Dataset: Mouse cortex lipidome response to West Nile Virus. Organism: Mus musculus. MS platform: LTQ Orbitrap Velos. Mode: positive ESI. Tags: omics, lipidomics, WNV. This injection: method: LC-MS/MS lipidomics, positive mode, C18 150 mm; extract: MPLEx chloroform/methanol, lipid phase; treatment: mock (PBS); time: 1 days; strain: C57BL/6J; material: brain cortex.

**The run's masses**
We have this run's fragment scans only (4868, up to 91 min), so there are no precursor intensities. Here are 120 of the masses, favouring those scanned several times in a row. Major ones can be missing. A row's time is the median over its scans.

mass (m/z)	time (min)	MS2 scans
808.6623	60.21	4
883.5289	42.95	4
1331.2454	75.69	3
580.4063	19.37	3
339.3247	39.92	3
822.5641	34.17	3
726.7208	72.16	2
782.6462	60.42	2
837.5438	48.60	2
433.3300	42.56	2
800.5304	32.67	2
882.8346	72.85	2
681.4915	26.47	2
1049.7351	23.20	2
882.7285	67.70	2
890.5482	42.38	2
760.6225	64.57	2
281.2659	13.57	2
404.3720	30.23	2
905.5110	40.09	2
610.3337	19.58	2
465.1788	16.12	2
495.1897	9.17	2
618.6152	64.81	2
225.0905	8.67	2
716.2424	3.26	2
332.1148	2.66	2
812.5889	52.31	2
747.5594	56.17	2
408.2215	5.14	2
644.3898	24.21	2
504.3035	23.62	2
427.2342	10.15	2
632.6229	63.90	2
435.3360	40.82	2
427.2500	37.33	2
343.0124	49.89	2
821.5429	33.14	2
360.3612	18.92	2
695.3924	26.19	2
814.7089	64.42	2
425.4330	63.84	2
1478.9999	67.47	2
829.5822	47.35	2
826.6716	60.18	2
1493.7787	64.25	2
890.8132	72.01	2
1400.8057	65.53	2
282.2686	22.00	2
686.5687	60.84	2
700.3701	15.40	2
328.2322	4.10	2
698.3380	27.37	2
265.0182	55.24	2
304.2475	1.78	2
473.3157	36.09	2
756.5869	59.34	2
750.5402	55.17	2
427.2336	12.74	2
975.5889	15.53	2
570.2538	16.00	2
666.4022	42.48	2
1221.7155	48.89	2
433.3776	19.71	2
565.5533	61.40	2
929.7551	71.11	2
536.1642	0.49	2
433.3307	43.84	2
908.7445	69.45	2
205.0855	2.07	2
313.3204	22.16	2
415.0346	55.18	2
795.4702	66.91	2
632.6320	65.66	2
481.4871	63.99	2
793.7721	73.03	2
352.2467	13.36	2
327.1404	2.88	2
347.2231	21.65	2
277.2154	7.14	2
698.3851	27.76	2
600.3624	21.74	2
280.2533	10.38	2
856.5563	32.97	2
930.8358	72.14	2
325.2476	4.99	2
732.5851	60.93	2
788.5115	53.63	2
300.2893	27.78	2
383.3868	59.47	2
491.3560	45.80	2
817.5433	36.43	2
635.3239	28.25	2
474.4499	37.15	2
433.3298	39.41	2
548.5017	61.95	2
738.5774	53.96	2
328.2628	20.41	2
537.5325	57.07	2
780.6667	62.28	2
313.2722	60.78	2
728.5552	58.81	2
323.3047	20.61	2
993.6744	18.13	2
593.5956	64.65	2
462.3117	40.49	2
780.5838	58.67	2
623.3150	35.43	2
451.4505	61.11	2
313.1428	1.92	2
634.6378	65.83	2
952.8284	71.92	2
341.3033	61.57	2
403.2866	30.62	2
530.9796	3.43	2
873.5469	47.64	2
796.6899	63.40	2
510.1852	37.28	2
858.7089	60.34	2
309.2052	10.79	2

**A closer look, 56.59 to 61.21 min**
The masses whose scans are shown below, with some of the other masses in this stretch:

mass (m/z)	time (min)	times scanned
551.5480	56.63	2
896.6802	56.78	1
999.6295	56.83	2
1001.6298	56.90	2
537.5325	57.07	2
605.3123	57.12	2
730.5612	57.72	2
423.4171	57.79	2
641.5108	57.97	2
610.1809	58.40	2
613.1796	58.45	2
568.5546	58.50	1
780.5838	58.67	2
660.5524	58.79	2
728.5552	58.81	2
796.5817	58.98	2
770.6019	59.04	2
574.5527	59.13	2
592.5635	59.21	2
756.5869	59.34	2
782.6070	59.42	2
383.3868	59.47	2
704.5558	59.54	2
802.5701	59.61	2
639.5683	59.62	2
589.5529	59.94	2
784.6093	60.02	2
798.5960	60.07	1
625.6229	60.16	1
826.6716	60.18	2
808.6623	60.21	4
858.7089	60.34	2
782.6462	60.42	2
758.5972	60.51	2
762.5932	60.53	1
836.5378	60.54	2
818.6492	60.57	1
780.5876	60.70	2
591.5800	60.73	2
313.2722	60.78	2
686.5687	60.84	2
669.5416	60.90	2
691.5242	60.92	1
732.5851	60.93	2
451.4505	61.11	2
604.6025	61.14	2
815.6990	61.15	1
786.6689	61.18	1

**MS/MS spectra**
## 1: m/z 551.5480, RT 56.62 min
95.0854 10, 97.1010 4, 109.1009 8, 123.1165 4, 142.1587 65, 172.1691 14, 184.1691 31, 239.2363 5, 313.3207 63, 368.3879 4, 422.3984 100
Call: Likely formula C35H70N2O2 ([M+H]+, ion C35H71N2O2+). Class: Fatty Acyls.
Annotated peaks:
  422.3984: C27H52NO2+
  313.3207: C19H41N2O+
  239.2363: C16H31O+
  184.1691: C11H22NO+
  172.1691: C10H22NO+
  142.1587: C9H20N+
  123.1165: C9H15+
  109.1009: C8H13+
  95.0854: C7H11+

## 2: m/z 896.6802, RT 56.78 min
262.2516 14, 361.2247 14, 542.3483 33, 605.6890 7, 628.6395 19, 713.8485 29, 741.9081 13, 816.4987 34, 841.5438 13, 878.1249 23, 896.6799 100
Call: Ion formula probably C49H95NNaO11+. This ion alone may not settle the call.

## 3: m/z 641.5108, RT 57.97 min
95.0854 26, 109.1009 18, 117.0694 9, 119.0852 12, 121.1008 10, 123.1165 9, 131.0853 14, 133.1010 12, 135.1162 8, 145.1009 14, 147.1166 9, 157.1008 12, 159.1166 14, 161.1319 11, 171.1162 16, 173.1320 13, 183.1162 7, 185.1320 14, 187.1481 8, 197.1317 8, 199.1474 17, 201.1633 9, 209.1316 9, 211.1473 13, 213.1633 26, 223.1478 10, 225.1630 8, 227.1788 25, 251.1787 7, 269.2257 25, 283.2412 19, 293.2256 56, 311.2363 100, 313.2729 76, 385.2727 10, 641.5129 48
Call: Ion formula probably C41H69O5+.
Annotated peaks:
  641.5129: C41H69O5+ (precursor)
  385.2727: C25H37O3+
  313.2729: C19H37O3+
  311.2363: C22H31O+
  293.2256: C22H29+
  283.2412: C21H31+
  269.2257: C20H29+
  251.1787: C19H23+
  227.1788: C17H23+
  225.1630: C17H21+
  223.1478: C17H19+
  213.1633: C16H21+
  211.1473: C16H19+
  209.1316: C16H17+
  201.1633: C15H21+
  199.1474: C15H19+
  197.1317: C15H17+
  187.1481: C14H19+
  185.1320: C14H17+
  183.1162: C14H15+
  173.1320: C13H17+
  171.1162: C13H15+
  161.1319: C12H17+
  159.1166: C12H15+
  157.1008: C12H13+
  147.1166: C11H15+
  145.1009: C11H13+
  135.1162: C10H15+
  133.1010: C10H13+
  131.0853: C10H11+
  123.1165: C9H15+
  121.1008: C9H13+
  119.0852: C9H11+
  117.0694: C9H9+
  109.1009: C8H13+
  95.0854: C7H11+

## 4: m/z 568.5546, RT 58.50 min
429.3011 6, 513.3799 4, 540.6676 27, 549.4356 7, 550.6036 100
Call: Likely inorganic or metal-containing ion.

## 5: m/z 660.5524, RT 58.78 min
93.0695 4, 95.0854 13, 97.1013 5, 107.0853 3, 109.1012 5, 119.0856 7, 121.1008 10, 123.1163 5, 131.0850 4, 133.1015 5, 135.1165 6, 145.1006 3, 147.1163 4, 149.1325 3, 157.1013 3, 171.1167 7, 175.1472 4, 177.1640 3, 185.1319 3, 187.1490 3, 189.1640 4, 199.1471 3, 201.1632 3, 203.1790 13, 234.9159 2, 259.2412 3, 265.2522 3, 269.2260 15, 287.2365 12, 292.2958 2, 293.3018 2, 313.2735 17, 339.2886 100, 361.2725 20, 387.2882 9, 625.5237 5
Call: Ion formula probably C41H74NO5+.
Annotated peaks:
  387.2882: C25H39O3+
  361.2725: C23H37O3+
  339.2886: C21H39O3+
  313.2735: C19H37O3+
  287.2365: C20H31O+
  269.2260: C20H29+
  203.1790: C15H23+
  189.1640: C14H21+
  175.1472: C13H19+
  171.1167: C13H15+
  147.1163: C11H15+
  135.1165: C10H15+
  133.1015: C10H13+
  123.1163: C9H15+
  121.1008: C9H13+
  119.0856: C9H11+
  109.1012: C8H13+
  97.1013: C7H13+
  95.0854: C7H11+

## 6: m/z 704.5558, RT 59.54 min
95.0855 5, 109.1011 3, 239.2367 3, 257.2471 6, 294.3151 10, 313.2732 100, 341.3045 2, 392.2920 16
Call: Lipid PE O-34:1 (C39H78NO7P, [M+H]+); chains and positions are not fixed.
Annotated peaks:
  392.2920: C20H43NO4P+
  313.2732: C19H37O3+
  294.3151: C20H40N+
  257.2471: C16H33O2+
  95.0855: C7H11+

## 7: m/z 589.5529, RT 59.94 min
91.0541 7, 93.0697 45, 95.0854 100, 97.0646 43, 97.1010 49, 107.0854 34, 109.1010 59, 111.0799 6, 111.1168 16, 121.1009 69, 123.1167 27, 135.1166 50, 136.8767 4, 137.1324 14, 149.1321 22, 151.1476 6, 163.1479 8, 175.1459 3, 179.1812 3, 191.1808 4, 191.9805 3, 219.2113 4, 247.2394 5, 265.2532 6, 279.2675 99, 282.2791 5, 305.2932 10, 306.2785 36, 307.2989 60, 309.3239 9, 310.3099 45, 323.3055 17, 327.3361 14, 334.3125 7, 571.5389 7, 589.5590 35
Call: Ion formula probably C39H73O3+.
Annotated peaks:
  589.5590: C39H73O3+ (precursor)
  307.2989: C21H39O+
  279.2675: C19H35O+
  265.2532: C18H33O+
  219.2113: C16H27+
  163.1479: C12H19+
  151.1476: C11H19+
  149.1321: C11H17+
  137.1324: C10H17+
  135.1166: C10H15+
  123.1167: C9H15+
  121.1009: C9H13+
  111.1168: C8H15+
  111.0799: C7H11O+
  109.1010: C8H13+
  107.0854: C8H11+
  97.1010: C7H13+
  97.0646: C6H9O+
  95.0854: C7H11+
  93.0697: C7H9+
  91.0541: C7H7+

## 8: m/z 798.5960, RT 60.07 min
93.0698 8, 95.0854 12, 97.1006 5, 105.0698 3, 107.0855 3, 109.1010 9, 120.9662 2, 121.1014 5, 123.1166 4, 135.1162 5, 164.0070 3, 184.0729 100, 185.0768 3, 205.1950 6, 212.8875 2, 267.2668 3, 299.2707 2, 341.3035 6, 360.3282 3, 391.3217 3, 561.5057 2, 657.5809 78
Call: Composition C45H85NO8P+; not identified further. Class: Glycerophospholipids.
Annotated peaks:
  657.5809: C43H77O4+
  341.3035: C21H41O3+
  205.1950: C15H25+
  184.0729: C5H15NO4P+
  135.1162: C10H15+
  123.1166: C9H15+
  121.1014: C9H13+
  109.1010: C8H13+
  97.1006: C7H13+
  95.0854: C7H11+
  93.0698: C7H9+

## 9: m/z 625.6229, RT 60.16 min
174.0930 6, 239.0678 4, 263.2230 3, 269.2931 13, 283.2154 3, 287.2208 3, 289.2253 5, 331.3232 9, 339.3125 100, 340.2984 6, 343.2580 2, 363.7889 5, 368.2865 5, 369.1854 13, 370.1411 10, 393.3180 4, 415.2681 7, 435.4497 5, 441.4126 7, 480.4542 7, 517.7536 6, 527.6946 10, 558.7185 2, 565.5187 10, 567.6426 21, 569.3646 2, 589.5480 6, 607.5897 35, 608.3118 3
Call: Formula candidates: C39H81N2O3+, score 0.21. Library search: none.

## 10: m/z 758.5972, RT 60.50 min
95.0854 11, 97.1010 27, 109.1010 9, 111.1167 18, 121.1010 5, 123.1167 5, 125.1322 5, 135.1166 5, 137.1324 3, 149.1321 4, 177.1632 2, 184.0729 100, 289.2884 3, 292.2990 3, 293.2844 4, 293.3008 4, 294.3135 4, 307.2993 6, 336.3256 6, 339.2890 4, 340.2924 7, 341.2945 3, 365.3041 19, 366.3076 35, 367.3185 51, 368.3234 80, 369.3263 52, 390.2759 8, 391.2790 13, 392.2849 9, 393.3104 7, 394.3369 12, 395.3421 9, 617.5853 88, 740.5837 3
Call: By mass alone: 135.1166 C10H15+, 125.1322 C9H17+, 123.1167 C9H15+, 111.1167 C8H15+, 109.1010 C8H13+, 97.1010 C7H13+, 95.0854 C7H11+. No confident formula. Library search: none.

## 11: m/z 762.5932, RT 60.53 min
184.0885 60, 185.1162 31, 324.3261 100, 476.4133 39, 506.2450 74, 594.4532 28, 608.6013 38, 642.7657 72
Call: Ion formula probably C42H85NO8P+. A better scan would help confirm this.
Annotated peaks:
  324.3261: C21H42NO+
  185.1162: C10H17O3+

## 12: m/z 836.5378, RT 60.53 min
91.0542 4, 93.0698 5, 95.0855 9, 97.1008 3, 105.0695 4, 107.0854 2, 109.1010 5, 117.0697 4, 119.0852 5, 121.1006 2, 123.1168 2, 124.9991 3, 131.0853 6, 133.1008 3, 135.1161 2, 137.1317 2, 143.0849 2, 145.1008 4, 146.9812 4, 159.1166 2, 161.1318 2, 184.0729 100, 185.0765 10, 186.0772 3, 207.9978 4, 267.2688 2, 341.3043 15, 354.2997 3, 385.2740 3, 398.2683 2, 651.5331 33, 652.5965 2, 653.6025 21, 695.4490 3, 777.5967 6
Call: Likely formula C46H78NO10P ([M+H]+, ion C46H79NO10P+). Class: Glycerophospholipids.
Annotated peaks:
  341.3043: C21H41O3+
  184.0729: C5H15NO4P+
  131.0853: C10H11+
  119.0852: C9H11+
  109.1010: C8H13+
  95.0855: C7H11+
  93.0698: C7H9+
  91.0542: C7H7+

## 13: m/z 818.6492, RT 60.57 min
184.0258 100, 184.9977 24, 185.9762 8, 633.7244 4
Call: Ion formula probably C46H91NO8P+. The selected precursor is its M+2 isotope peak.

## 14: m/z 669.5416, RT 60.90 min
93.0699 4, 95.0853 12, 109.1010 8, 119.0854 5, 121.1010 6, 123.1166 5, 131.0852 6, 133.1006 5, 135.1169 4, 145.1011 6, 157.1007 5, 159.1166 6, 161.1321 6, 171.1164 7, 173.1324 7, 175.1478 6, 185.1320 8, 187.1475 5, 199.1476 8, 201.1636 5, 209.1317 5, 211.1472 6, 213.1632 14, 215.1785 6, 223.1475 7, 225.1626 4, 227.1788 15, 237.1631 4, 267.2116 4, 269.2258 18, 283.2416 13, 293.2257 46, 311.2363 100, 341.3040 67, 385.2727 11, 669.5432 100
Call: [M+H]+ of DG 18:0_22:6, C43H72O5; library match, given at the level the spectrum supports. Double-bond positions are not determined.
Annotated peaks:
  669.5432: C43H73O5+ (precursor)
  385.2727: C25H37O3+
  341.3040: C21H41O3+
  311.2363: C22H31O+
  293.2257: C22H29+
  283.2416: C21H31+
  269.2258: C20H29+
  267.2116: C20H27+
  237.1631: C18H21+
  227.1788: C17H23+
  225.1626: C17H21+
  223.1475: C17H19+
  215.1785: C16H23+
  213.1632: C16H21+
  211.1472: C16H19+
  209.1317: C16H17+
  201.1636: C15H21+
  199.1476: C15H19+
  187.1475: C14H19+
  185.1320: C14H17+
  175.1478: C13H19+
  173.1324: C13H17+
  171.1164: C13H15+
  161.1321: C12H17+
  159.1166: C12H15+
  157.1007: C12H13+
  145.1011: C11H13+
  135.1169: C10H15+
  133.1006: C10H13+
  131.0852: C10H11+
  123.1166: C9H15+
  121.1010: C9H13+
  119.0854: C9H11+
  109.1010: C8H13+
  95.0853: C7H11+

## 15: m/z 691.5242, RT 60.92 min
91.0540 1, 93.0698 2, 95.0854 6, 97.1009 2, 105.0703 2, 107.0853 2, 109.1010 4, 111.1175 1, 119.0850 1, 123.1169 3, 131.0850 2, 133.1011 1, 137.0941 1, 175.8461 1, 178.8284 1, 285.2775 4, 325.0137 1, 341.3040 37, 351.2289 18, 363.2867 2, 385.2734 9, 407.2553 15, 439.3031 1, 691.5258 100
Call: Elutes with scan 14, and together they fit one molecule, C43H72O5, as [M+H]+ there and [M+Na]+ here. So this ion is probably C43H72NaO5+.
Annotated peaks:
  691.5258: C43H72NaO5+ (precursor)
  407.2553: C25H36NaO3+
  385.2734: C25H37O3+
  363.2867: C21H40NaO3+
  351.2289: C22H32NaO2+
  341.3040: C21H41O3+
  285.2775: C18H37O2+
  131.0850: C10H11+
  123.1169: C9H15+
  109.1010: C8H13+
  107.0853: C8H11+
  105.0703: C8H9+
  97.1009: C7H13+
  95.0854: C7H11+
  93.0698: C7H9+

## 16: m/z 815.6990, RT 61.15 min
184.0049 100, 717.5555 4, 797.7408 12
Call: Ion formula probably C47H96N2O6P+. A better scan would help confirm this.

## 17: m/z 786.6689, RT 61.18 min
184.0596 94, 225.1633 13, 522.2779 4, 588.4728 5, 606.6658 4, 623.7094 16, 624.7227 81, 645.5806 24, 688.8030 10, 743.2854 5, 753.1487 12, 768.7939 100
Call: Ion formula probably C46H90NO8+. The selected precursor is its M+2 isotope peak.

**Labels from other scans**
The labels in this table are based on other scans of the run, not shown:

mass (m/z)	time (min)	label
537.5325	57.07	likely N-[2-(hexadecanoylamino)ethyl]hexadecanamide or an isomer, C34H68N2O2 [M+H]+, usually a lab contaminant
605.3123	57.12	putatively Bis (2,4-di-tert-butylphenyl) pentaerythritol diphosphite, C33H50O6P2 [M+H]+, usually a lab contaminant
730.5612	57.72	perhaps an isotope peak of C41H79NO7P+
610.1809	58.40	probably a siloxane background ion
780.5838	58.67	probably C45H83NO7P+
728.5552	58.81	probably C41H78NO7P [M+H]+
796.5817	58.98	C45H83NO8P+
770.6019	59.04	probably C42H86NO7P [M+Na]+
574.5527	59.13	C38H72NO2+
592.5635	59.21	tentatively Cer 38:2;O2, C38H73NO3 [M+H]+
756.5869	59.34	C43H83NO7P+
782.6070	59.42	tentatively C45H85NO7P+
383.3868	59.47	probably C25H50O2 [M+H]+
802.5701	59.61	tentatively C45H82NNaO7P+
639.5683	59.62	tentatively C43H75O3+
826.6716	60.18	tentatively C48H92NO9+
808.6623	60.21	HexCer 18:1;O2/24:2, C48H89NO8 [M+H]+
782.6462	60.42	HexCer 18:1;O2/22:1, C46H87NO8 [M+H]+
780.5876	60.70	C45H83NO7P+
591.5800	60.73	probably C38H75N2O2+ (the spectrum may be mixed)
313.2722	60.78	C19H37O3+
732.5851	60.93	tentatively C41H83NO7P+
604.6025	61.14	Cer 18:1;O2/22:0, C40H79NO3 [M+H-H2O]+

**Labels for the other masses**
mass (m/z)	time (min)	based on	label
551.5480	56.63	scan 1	probably C35H70N2O2 [M+H]+
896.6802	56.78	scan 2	tentatively C49H95NNaO11+
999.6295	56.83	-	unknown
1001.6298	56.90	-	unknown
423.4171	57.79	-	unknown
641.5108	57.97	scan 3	tentatively C41H69O5+
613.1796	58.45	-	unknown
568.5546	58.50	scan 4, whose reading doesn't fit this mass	unknown
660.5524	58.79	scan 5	tentatively C41H74NO5+
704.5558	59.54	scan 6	PE O-34:1, C39H78NO7P [M+H]+
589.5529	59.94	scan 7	tentatively C39H73O3+
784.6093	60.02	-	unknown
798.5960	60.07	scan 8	C45H85NO8P+
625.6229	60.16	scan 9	unknown
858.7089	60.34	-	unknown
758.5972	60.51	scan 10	unknown
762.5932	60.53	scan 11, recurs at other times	tentatively C42H85NO8P+ (perhaps background, or a peak's tail)
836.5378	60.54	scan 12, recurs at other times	probably C46H78NO10P [M+H]+ (perhaps background, or a peak's tail)
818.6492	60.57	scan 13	perhaps an isotope peak of C46H91NO8P+
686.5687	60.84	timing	probably [M+NH4]+ of the molecule that gives 669.5416 (putatively DG 18:0_22:6)
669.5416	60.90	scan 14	putatively DG 18:0_22:6, C43H72O5 [M+H]+
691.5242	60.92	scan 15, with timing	probably [M+Na]+ of the molecule that gives 669.5416 (putatively DG 18:0_22:6)
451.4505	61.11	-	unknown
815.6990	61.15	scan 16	tentatively C47H96N2O6P+
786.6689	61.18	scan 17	perhaps an isotope peak of C46H90NO8+

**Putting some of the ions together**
- At 60.90 min, 3 masses probably come from one molecule, putatively DG 18:0_22:6 (C43H72O5): 669.5416 [M+H]+, 691.5242 [M+Na]+ and 686.5687 [M+NH4]+.